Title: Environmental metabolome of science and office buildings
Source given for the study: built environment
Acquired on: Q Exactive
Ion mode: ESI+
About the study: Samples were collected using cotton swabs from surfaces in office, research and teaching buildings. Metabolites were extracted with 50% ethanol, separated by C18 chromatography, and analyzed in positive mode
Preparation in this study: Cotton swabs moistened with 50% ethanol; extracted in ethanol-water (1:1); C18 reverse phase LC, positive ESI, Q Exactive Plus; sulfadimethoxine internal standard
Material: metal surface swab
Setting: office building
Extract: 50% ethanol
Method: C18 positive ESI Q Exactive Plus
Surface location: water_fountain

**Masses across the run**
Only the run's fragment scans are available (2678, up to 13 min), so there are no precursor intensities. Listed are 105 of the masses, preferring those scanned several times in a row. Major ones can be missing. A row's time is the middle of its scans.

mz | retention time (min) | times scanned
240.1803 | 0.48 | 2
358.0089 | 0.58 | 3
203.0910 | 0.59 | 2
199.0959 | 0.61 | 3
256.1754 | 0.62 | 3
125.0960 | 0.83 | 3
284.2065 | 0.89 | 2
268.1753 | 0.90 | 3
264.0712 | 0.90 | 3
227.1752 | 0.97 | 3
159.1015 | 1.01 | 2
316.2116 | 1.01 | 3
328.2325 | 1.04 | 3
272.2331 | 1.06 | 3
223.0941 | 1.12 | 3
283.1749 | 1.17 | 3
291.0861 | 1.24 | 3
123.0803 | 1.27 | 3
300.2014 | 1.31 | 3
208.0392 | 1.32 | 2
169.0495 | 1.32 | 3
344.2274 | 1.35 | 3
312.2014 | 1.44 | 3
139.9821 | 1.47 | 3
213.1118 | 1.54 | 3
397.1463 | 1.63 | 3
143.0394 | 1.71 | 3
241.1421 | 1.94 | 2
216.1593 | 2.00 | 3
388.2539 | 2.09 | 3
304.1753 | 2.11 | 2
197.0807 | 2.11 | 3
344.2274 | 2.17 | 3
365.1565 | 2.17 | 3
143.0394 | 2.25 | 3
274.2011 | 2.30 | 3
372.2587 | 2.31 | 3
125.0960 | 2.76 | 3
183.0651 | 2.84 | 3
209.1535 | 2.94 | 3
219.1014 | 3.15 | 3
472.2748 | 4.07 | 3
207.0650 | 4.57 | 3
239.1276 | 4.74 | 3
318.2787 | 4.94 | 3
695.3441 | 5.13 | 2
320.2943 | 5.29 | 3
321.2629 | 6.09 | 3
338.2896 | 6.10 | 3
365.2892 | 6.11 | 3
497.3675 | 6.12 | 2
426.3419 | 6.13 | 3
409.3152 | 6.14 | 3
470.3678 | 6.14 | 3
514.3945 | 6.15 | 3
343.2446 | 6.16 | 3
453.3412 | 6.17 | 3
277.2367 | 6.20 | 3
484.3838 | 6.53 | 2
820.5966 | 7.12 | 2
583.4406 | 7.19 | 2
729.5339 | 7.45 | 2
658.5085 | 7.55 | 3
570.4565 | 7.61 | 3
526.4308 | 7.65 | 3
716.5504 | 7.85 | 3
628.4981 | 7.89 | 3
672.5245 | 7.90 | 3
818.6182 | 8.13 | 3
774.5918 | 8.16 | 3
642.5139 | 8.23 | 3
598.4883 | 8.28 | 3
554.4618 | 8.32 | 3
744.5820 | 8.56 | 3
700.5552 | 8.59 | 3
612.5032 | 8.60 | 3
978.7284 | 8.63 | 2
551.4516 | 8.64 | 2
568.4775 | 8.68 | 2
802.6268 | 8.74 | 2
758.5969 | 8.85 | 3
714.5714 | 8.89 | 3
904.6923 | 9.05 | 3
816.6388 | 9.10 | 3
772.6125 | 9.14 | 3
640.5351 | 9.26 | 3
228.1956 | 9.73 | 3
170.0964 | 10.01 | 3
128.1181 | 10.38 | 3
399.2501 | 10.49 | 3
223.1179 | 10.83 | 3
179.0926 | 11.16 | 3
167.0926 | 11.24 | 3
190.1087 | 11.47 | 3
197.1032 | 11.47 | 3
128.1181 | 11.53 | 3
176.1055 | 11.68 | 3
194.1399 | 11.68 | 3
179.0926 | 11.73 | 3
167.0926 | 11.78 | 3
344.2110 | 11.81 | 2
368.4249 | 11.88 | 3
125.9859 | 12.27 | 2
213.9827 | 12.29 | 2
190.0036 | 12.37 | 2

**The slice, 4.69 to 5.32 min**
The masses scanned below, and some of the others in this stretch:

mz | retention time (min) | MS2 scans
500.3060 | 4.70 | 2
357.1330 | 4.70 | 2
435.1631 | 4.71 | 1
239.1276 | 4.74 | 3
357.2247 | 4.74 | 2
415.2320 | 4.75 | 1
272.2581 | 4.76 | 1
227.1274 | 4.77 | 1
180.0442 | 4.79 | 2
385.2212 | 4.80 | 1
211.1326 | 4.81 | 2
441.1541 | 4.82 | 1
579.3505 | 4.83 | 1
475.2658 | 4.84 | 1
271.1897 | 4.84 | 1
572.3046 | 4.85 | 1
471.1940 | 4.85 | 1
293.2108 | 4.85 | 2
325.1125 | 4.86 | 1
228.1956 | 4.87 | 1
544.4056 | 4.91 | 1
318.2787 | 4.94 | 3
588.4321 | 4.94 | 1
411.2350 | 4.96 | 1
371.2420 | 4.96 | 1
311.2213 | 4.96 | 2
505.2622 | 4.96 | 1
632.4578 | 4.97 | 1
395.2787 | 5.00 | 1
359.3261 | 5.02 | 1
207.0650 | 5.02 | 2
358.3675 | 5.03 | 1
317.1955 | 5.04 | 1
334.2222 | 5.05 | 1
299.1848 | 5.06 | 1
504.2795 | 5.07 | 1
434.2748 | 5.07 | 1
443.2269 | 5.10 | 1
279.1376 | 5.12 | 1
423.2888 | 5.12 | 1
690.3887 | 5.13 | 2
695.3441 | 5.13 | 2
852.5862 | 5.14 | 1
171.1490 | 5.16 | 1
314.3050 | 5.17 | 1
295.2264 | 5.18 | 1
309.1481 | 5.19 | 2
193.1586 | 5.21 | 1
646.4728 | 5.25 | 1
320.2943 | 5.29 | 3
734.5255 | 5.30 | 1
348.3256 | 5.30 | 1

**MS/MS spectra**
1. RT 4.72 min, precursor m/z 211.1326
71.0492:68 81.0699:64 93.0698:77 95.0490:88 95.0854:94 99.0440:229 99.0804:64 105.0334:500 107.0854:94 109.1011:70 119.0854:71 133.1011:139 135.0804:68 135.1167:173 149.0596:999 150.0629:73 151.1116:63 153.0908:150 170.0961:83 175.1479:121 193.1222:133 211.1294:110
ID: The ion is C12H19O3+.
Peak assignments: 193.1222: C12H17O2+ (loss of H2O); 153.0908: C9H13O2+ (loss of C3H6O); 151.1116: C10H15O+ (loss of C2H4O2); 149.0596: C9H9O2+; 135.1167: C10H15+ (loss of C2H4O3); 135.0804: C9H11O+ (loss of C3H8O2); 119.0854: C9H11+ (loss of C3H8O3); 109.1011: C8H13+ (loss of C4H6O3); 107.0854: C8H11+ (loss of C4H8O3); 105.0334: C7H5O+; 99.0804: C6H11O+ (loss of C6H8O2); 99.0440: C5H7O2+ (loss of C7H12O); 95.0854: C7H11+ (loss of C5H8O3); 95.0490: C6H7O+ (loss of C6H12O2); 93.0698: C7H9+ (loss of C5H10O3); 81.0699: C6H9+ (loss of C6H10O3); 71.0492: C4H7O+ (loss of C8H12O2)

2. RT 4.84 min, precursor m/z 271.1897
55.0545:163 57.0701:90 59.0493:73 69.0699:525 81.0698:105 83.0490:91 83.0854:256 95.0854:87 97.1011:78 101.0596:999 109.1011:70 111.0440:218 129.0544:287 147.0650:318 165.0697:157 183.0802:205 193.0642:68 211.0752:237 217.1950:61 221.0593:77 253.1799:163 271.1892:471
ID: The ion is C15H27O4+.
Ranked candidates for C15H26O4 [M+H]+: 6-[(Z)-non-3-enoxy]-6-oxohexanoic acid, CCCCCC=CCCOC(=O)CCCCC(=O)O (23%); 1,8-dioxacycloheptadecane-2,7-dione, O=C1CCCCC(=O)OCCCCCCCCCO1 (7%); something else (70%)
Peak assignments: 271.1892: C15H27O4+ (precursor); 253.1799: C15H25O3+ (loss of H2O); 147.0650: C6H11O4+ (loss of C9H16); 129.0544: C6H9O3+ (loss of C9H18O); 111.0440: C6H7O2+ (loss of C9H20O2); 109.1011: C8H13+ (loss of C7H14O4); 101.0596: C5H9O2+ (loss of C10H18O2); 97.1011: C7H13+ (loss of C8H14O4); 95.0854: C7H11+ (loss of C8H16O4); 83.0854: C6H11+ (loss of C9H16O4); 83.0490: C5H7O+ (loss of C10H20O3); 81.0698: C6H9+ (loss of C9H18O4); 69.0699: C5H9+; 59.0493: C3H7O+; 57.0701: C4H9+; 55.0545: C4H7+

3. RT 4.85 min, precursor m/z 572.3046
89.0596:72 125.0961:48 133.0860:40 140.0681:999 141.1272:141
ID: Low-mass fragments fit 141.1272 C9H17O+, 89.0596 C4H9O2+.

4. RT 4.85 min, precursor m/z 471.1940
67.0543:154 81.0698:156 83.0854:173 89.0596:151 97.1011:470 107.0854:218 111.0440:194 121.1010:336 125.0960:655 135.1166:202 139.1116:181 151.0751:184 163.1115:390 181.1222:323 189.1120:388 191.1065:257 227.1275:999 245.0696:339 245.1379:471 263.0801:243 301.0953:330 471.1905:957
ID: Low-mass fragments fit 163.1115 C11H15O+, 151.0751 C9H11O2+, 139.1116 C9H15O+, 135.1166 C10H15+, 125.0960 C8H13O+, 121.1010 C9H13+, 111.0440 C6H7O2+, 107.0854 C8H11+, 97.1011 C7H13+, 89.0596 C4H9O2+, 83.0854 C6H11+, 81.0698 C6H9+, 67.0543 C5H7+.

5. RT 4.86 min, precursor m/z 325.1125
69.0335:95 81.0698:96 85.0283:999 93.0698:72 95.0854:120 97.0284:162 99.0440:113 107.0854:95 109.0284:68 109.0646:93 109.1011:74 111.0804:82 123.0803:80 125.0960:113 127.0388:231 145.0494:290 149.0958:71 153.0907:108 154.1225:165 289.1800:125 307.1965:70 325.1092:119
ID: C12H21O10+; most likely C12H20O10 as [M+H]+. No structure assigned.
Peak assignments: 325.1092: C12H21O10+ (precursor); 153.0907: C9H13O2+ (loss of C3H8O8); 149.0958: C10H13O+; 145.0494: C6H9O4+ (loss of C6H12O6); 127.0388: C6H7O3+ (loss of C6H14O7); 125.0960: C8H13O+; 123.0803: C8H11O+; 111.0804: C7H11O+; 109.1011: C8H13+; 109.0646: C7H9O+; 109.0284: C6H5O2+; 107.0854: C8H11+; 99.0440: C5H7O2+; 97.0284: C5H5O2+; 95.0854: C7H11+; 93.0698: C7H9+; 85.0283: C4H5O2+; 81.0698: C6H9+; 69.0335: C4H5O+

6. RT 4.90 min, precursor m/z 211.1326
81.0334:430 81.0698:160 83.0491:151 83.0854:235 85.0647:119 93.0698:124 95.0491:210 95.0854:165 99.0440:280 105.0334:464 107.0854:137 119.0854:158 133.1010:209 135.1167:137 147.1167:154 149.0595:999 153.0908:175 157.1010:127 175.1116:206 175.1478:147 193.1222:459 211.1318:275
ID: The ion is C12H19O3+.
Peak assignments: 211.1318: C12H19O3+ (precursor); 193.1222: C12H17O2+ (loss of H2O); 175.1116: C12H15O+ (loss of 2 H2O); 157.1010: C12H13+ (loss of 3 H2O); 153.0908: C9H13O2+ (loss of C3H6O); 149.0595: C9H9O2+; 147.1167: C11H15+ (loss of CH2O2 + H2O); 135.1167: C10H15+ (loss of C2H4O3); 119.0854: C9H11+ (loss of C3H8O3); 107.0854: C8H11+ (loss of C4H8O3); 105.0334: C7H5O+; 99.0440: C5H7O2+ (loss of C7H12O); 95.0854: C7H11+ (loss of C5H8O3); 95.0491: C6H7O+ (loss of C6H12O2); 93.0698: C7H9+ (loss of C5H10O3); 85.0647: C5H9O+ (loss of C7H10O2); 83.0854: C6H11+ (loss of C6H8O3); 83.0491: C5H7O+ (loss of C7H12O2); 81.0698: C6H9+ (loss of C6H10O3); 81.0334: C5H5O+ (loss of C7H14O2)

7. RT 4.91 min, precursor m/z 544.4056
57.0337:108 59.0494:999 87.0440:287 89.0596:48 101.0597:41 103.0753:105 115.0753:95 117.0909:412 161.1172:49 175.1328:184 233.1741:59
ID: C26H58NO10+; most likely C26H54O10 as [M+NH4]+. No structure assigned.
Peak assignments: 233.1741: C12H25O4+; 175.1328: C9H19O3+; 161.1172: C8H17O3+; 117.0909: C6H13O2+; 115.0753: C6H11O2+; 103.0753: C5H11O2+; 101.0597: C5H9O2+; 89.0596: C4H9O2+; 87.0440: C4H7O2+; 59.0494: C3H7O+; 57.0337: C3H5O+

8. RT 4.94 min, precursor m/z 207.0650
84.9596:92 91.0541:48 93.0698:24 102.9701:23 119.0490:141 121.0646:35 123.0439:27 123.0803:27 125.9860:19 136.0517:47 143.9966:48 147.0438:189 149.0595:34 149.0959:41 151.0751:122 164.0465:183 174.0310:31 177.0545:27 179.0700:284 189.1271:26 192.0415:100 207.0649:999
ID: The ion is C11H11O4+.
Peak assignments: 207.0649: C11H11O4+ (precursor); 192.0415: C10H8O4+•; 179.0700: C10H11O3+ (loss of CO); 177.0545: C10H9O3+ (loss of CH2O); 174.0310: C10H6O3+•; 164.0465: C9H8O3+•; 151.0751: C9H11O2+ (loss of C2O2); 149.0595: C9H9O2+ (loss of C2H2O2); 147.0438: C9H7O2+ (loss of C2H4O2); 136.0517: C8H8O2+•; 123.0803: C8H11O+ (loss of C3O3); 123.0439: C7H7O2+ (loss of C4H4O2); 121.0646: C8H9O+ (loss of C3H2O3); 119.0490: C8H7O+ (loss of C3H4O3); 93.0698: C7H9+ (loss of C4H2O4); 91.0541: C7H7+ (loss of C4H4O4)

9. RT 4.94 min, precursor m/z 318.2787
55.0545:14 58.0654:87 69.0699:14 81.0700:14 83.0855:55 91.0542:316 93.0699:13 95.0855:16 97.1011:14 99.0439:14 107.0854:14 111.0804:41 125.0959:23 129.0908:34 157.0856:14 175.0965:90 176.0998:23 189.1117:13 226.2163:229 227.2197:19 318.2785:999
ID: C21H36NO+; most likely C21H36NO as [M]+. No structure assigned.
Ranked candidates for C21H36NO [M]+: CC(=O)CCCCCCCCCC[N+](C)(C)Cc1ccccc1 (in silico) (22%); something else (78%)
Peak assignments: 318.2785: C21H36NO+ (precursor); 226.2163: C14H28NO+ (loss of C7H8); 125.0959: C8H13O+ (loss of C13H23N); 111.0804: C7H11O+; 107.0854: C8H11+; 97.1011: C7H13+; 95.0855: C7H11+; 93.0699: C7H9+; 91.0542: C7H7+; 83.0855: C6H11+; 81.0700: C6H9+; 69.0699: C5H9+; 58.0654: C3H8N+; 55.0545: C4H7+

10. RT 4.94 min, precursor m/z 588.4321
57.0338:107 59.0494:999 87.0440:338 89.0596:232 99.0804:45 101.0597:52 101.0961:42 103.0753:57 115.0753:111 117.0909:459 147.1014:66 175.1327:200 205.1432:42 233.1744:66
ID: Tentative composition C28H62NO11+.
Ranked candidates for C28H58O11 [M+NH4]+: CC(CO)OCC(C)OCC(C)OCC(C)OCC(C)OCC(C)OCC(C)OCC(C)OCCOCCO (in silico) (13%); something else (87%)
Peak assignments: 233.1744: C12H25O4+; 205.1432: C10H21O4+; 175.1327: C9H19O3+; 147.1014: C7H15O3+; 117.0909: C6H13O2+; 115.0753: C6H11O2+; 103.0753: C5H11O2+; 101.0961: C6H13O+; 101.0597: C5H9O2+; 99.0804: C6H11O+; 89.0596: C4H9O2+; 87.0440: C4H7O2+; 59.0494: C3H7O+; 57.0338: C3H5O+

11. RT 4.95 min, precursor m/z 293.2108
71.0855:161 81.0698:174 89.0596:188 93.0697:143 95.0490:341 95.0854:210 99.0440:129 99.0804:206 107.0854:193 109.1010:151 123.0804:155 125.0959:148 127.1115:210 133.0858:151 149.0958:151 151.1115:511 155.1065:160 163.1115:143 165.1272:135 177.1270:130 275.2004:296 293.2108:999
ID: The ion is C18H29O3+.
Peak assignments: 293.2108: C18H29O3+ (precursor); 275.2004: C18H27O2+ (loss of H2O); 177.1270: C12H17O+ (loss of C6H12O2); 165.1272: C11H17O+ (loss of C7H12O2); 163.1115: C11H15O+ (loss of C7H14O2); 155.1065: C9H15O2+ (loss of C9H14O); 151.1115: C10H15O+ (loss of C8H14O2); 149.0958: C10H13O+ (loss of C8H16O2); 127.1115: C8H15O+ (loss of C10H14O2); 125.0959: C8H13O+ (loss of C10H16O2); 123.0804: C8H11O+ (loss of C10H18O2); 109.1010: C8H13+ (loss of C10H16O3); 107.0854: C8H11+ (loss of C10H18O3); 99.0804: C6H11O+ (loss of C12H18O2); 99.0440: C5H7O2+ (loss of C13H22O); 95.0854: C7H11+ (loss of C11H18O3); 95.0490: C6H7O+ (loss of C12H22O2); 93.0697: C7H9+; 81.0698: C6H9+; 71.0855: C5H11+

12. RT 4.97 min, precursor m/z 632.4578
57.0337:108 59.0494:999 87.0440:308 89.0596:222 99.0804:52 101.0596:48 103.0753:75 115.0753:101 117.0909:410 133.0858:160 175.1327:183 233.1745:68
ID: Tentatively CC(O)COC(C)COC(C)COC(COCC(C)OCC(C)OC(C)CO)COCC(C)OCC(C)OC(C)CO or a related isomer (C30H62O12, [M+NH4]+).
Peak assignments: 233.1745: C12H25O4+; 175.1327: C9H19O3+; 117.0909: C6H13O2+; 115.0753: C6H11O2+; 103.0753: C5H11O2+; 101.0596: C5H9O2+; 99.0804: C6H11O+; 89.0596: C4H9O2+; 87.0440: C4H7O2+; 59.0494: C3H7O+; 57.0337: C3H5O+

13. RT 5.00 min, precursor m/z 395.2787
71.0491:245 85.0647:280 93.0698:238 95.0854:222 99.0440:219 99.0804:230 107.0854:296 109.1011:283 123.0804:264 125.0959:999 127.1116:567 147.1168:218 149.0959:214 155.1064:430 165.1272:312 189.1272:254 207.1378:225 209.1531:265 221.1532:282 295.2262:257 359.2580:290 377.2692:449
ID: The ion is C23H39O5+.
Peak assignments: 377.2692: C23H37O4+ (loss of H2O); 359.2580: C23H35O3+ (loss of 2 H2O); 295.2262: C18H31O3+ (loss of C5H8O2); 221.1532: C14H21O2+ (loss of C9H18O3); 209.1531: C13H21O2+ (loss of C10H18O3); 207.1378: C13H19O2+ (loss of C10H20O3); 189.1272: C13H17O+; 165.1272: C11H17O+; 155.1064: C9H15O2+; 149.0959: C10H13O+; 147.1168: C11H15+; 127.1116: C8H15O+; 125.0959: C8H13O+; 123.0804: C8H11O+; 109.1011: C8H13+; 107.0854: C8H11+; 99.0804: C6H11O+; 99.0440: C5H7O2+; 95.0854: C7H11+; 93.0698: C7H9+; 85.0647: C5H9O+; 71.0491: C4H7O+

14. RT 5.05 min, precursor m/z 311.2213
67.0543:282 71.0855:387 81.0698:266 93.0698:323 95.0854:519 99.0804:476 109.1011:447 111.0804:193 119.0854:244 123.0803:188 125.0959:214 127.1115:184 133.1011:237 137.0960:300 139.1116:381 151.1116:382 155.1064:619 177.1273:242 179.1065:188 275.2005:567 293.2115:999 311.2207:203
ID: The ion is C18H31O4+.
Peak assignments: 311.2207: C18H31O4+ (precursor); 293.2115: C18H29O3+ (loss of H2O); 275.2005: C18H27O2+ (loss of 2 H2O); 179.1065: C11H15O2+ (loss of C7H16O2); 177.1273: C12H17O+ (loss of C6H14O3); 155.1064: C9H15O2+ (loss of C9H16O2); 151.1116: C10H15O+ (loss of C8H16O3); 139.1116: C9H15O+ (loss of C9H16O3); 137.0960: C9H13O+ (loss of C9H18O3); 127.1115: C8H15O+ (loss of C10H16O3); 125.0959: C8H13O+ (loss of C10H18O3); 123.0803: C8H11O+ (loss of C10H20O3); 119.0854: C9H11+ (loss of C9H20O4); 111.0804: C7H11O+; 109.1011: C8H13+; 99.0804: C6H11O+; 95.0854: C7H11+; 93.0698: C7H9+; 81.0698: C6H9+; 71.0855: C5H11+; 67.0543: C5H7+

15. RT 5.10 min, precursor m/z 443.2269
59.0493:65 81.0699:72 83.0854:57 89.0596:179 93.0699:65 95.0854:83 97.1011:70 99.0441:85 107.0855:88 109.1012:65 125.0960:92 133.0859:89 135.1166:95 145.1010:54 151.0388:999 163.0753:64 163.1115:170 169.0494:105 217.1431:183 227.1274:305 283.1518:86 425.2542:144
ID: Tentative composition C22H35O9+.
Peak assignments: 227.1274: C12H19O4+; 217.1431: C11H21O4+; 169.0494: C8H9O4+; 163.1115: C11H15O+; 163.0753: C10H11O2+; 151.0388: C8H7O3+; 145.1010: C11H13+; 135.1166: C10H15+; 125.0960: C8H13O+; 109.1012: C8H13+; 107.0855: C8H11+; 99.0441: C5H7O2+; 97.1011: C7H13+; 95.0854: C7H11+; 93.0699: C7H9+; 89.0596: C4H9O2+; 83.0854: C6H11+; 81.0699: C6H9+; 59.0493: C3H7O+

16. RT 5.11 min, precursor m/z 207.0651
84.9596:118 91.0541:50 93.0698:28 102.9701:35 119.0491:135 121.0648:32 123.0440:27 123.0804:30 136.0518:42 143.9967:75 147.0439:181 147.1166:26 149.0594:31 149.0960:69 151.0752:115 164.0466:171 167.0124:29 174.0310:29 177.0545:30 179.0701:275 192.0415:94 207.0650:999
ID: The ion is C11H11O4+.
Peak assignments: 207.0650: C11H11O4+ (precursor); 192.0415: C10H8O4+•; 179.0701: C10H11O3+ (loss of CO); 177.0545: C10H9O3+ (loss of CH2O); 174.0310: C10H6O3+•; 164.0466: C9H8O3+•; 151.0752: C9H11O2+ (loss of C2O2); 149.0594: C9H9O2+ (loss of C2H2O2); 147.0439: C9H7O2+ (loss of C2H4O2); 136.0518: C8H8O2+•; 123.0804: C8H11O+ (loss of C3O3); 123.0440: C7H7O2+ (loss of C4H4O2); 121.0648: C8H9O+ (loss of C3H2O3); 119.0491: C8H7O+ (loss of C3H4O3); 93.0698: C7H9+ (loss of C4H2O4); 91.0541: C7H7+ (loss of C4H4O4)

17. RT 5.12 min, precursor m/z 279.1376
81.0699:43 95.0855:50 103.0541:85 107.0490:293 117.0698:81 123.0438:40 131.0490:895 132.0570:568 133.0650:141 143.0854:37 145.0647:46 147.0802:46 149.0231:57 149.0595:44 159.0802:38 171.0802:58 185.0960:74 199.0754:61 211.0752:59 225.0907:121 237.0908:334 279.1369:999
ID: Tentative composition C19H19O2+.
Peak assignments: 279.1369: C19H19O2+ (precursor); 237.0908: C16H13O2+ (loss of C3H6); 225.0907: C15H13O2+ (loss of C4H6); 211.0752: C14H11O2+ (loss of C5H8); 199.0754: C13H11O2+ (loss of C6H8); 185.0960: C13H13O+ (loss of C6H6O); 171.0802: C12H11O+ (loss of C7H8O); 159.0802: C11H11O+ (loss of C8H8O); 149.0595: C9H9O2+ (loss of C10H10); 147.0802: C10H11O+ (loss of C9H8O); 145.0647: C10H9O+ (loss of C9H10O); 143.0854: C11H11+ (loss of C8H8O2); 133.0650: C9H9O+ (loss of C10H10O); 132.0570: C9H8O+•; 131.0490: C9H7O+ (loss of C10H12O); 123.0438: C7H7O2+ (loss of C12H12); 117.0698: C9H9+ (loss of C10H10O2); 107.0490: C7H7O+ (loss of C12H12O); 103.0541: C8H7+ (loss of C11H12O2); 95.0855: C7H11+ (loss of C12H8O2); 81.0699: C6H9+ (loss of C13H10O2)

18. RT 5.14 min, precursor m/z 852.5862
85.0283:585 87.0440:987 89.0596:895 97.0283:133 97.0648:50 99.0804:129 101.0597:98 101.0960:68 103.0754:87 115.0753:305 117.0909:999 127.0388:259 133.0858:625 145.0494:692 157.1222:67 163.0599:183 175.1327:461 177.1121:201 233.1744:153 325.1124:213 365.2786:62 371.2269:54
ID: Low-mass fragments fit 163.0599 C6H11O5+, 157.1222 C9H17O2+, 145.0494 C6H9O4+, 127.0388 C6H7O3+, 117.0909 C6H13O2+, 115.0753 C6H11O2+, 103.0754 C5H11O2+, 101.0960 C6H13O+, 101.0597 C5H9O2+, 99.0804 C6H11O+, 97.0283 C5H5O2+, 89.0596 C4H9O2+, 87.0440 C4H7O2+, 85.0283 C4H5O2+.

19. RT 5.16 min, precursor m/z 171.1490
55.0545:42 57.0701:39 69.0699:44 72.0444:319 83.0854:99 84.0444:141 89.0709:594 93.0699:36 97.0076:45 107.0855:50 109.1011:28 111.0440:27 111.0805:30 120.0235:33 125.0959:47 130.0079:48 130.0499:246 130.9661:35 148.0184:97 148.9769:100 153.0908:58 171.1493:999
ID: C9H19N2O+; most likely C9H18N2O as [M+H]+. No structure assigned.
Ranked candidates for C9H18N2O [M+H]+: 3-Cyclohexyl-1,1-dimethylurea, CN(C)C(=O)NC1CCCCC1 (14%); something else (86%)
Peak assignments: 171.1493: C9H19N2O+ (precursor); 125.0959: C8H13O+ (loss of CH6N2); 111.0805: C7H11O+ (loss of C2H8N2); 109.1011: C8H13+ (loss of CH6N2O); 107.0855: C8H11+; 93.0699: C7H9+; 89.0709: C3H9N2O+ (loss of C6H10); 84.0444: C4H6NO+ (loss of C5H13N); 83.0854: C6H11+ (loss of C3H8N2O); 72.0444: C3H6NO+ (loss of C6H13N); 69.0699: C5H9+ (loss of C4H10N2O); 57.0701: C4H9+ (loss of C5H10N2O); 55.0545: C4H7+ (loss of C5H12N2O)

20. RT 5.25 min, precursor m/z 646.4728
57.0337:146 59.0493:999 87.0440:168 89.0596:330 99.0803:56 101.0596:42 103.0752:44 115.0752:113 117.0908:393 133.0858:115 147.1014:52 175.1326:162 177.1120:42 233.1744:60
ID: C31H68NO12+; most likely C31H64O12 as [M+NH4]+. No structure assigned.
Peak assignments: 233.1744: C12H25O4+; 177.1120: C8H17O4+; 175.1326: C9H19O3+; 147.1014: C7H15O3+; 117.0908: C6H13O2+; 115.0752: C6H11O2+; 103.0752: C5H11O2+; 101.0596: C5H9O2+; 99.0803: C6H11O+; 89.0596: C4H9O2+; 87.0440: C4H7O2+; 59.0493: C3H7O+; 57.0337: C3H5O+

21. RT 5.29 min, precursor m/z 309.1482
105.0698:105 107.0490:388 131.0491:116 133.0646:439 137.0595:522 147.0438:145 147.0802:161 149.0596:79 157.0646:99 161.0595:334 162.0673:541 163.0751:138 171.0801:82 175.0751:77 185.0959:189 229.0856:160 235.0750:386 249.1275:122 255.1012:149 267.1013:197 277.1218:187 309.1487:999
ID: The ion is C20H21O3+.
Peak assignments: 309.1487: C20H21O3+ (precursor); 277.1218: C19H17O2+ (loss of CH4O); 267.1013: C17H15O3+ (loss of C3H6); 255.1012: C16H15O3+ (loss of C4H6); 249.1275: C18H17O+ (loss of C2H4O2); 235.0750: C16H11O2+ (loss of C4H10O); 229.0856: C14H13O3+ (loss of C6H8); 185.0959: C13H13O+ (loss of C7H8O2); 175.0751: C11H11O2+ (loss of C9H10O); 171.0801: C12H11O+ (loss of C8H10O2); 163.0751: C10H11O2+ (loss of C10H10O); 162.0673: C10H10O2+•; 161.0595: C10H9O2+ (loss of C10H12O); 157.0646: C11H9O+ (loss of C9H12O2); 149.0596: C9H9O2+ (loss of C11H12O); 147.0802: C10H11O+ (loss of C10H10O2); 147.0438: C9H7O2+ (loss of C11H14O); 137.0595: C8H9O2+ (loss of C12H12O); 133.0646: C9H9O+ (loss of C11H12O2); 131.0491: C9H7O+ (loss of C11H14O2); 107.0490: C7H7O+; 105.0698: C8H9+

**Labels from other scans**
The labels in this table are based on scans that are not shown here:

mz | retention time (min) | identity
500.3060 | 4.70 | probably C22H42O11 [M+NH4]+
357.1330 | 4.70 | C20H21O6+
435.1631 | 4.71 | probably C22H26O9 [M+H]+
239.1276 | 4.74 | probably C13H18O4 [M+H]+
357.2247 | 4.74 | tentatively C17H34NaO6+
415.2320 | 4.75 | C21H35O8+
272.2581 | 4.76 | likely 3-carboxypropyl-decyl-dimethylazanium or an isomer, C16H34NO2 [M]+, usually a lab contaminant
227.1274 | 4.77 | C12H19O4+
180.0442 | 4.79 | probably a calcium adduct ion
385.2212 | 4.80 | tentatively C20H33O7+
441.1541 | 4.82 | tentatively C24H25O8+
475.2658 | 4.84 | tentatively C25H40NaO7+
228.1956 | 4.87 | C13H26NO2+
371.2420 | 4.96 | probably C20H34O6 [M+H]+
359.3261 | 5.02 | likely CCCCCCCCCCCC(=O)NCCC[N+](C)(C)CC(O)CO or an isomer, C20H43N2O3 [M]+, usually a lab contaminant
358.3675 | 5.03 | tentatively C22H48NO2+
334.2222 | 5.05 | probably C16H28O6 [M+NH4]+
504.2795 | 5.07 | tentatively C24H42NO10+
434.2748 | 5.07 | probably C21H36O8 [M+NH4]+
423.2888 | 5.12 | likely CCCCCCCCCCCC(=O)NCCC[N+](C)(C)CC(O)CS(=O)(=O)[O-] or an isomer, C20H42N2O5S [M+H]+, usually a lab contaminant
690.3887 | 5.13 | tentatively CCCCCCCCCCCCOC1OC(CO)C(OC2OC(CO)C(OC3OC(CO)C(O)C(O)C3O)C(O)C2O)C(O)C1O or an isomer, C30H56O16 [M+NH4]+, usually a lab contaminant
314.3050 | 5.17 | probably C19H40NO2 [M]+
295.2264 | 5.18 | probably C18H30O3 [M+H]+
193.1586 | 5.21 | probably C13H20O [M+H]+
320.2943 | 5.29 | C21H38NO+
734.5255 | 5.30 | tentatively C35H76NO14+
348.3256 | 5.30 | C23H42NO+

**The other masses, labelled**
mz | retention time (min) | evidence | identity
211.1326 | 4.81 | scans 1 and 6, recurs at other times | C12H19O3+ (perhaps background, or a peak's tail)
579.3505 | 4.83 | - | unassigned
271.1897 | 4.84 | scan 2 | C15H27O4+
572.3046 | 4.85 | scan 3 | unassigned
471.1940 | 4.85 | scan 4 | unassigned
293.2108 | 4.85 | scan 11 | C18H29O3+
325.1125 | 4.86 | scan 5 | probably C12H20O10 [M+H]+
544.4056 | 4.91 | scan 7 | probably C26H54O10 [M+NH4]+
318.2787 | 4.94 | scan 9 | probably C21H36NO [M]+
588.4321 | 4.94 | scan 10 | tentatively C28H62NO11+
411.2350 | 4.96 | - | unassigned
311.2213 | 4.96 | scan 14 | C18H31O4+
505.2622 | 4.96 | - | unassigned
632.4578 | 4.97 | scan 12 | tentatively CC(O)COC(C)COC(C)COC(COCC(C)OCC(C)OC(C)CO)COCC(C)OCC(C)OC(C)CO or an isomer, C30H62O12 [M+NH4]+, usually a lab contaminant
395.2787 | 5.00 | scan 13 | C23H39O5+
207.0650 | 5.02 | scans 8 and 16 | C11H11O4+
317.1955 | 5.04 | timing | probably [M+H]+ of the molecule that gives 334.2222 (C16H28O6)
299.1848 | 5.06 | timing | probably [M+H-H2O]+ of the molecule that gives 334.2222 (C16H28O6)
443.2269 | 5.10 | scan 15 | tentatively C22H35O9+
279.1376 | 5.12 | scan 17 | tentatively C19H19O2+
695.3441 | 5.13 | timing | probably [M+Na]+ of the molecule that gives 690.3887 (C30H56O16), usually a lab contaminant
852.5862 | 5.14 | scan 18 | unassigned
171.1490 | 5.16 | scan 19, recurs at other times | probably C9H18N2O [M+H]+ (perhaps background, or a peak's tail)
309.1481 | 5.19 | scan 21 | C20H21O3+
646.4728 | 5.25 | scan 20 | probably C31H64O12 [M+NH4]+

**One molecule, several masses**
- At 5.05 min, 3 masses probably come from one molecule, C16H28O6: 334.2222 [M+NH4]+, 317.1955 [M+H]+ and 299.1848 [M+H-H2O]+.
- At 5.13 min, 2 masses probably come from one molecule, tentatively CCCCCCCCCCCCOC1OC(CO)C(OC2OC(CO)C(OC3OC(CO)C(O)C(O)C3O)C(O)C2O)C(O)C1O or an isomer (C30H56O16), usually a lab contaminant: 690.3887 [M+NH4]+ and 695.3441 [M+Na]+.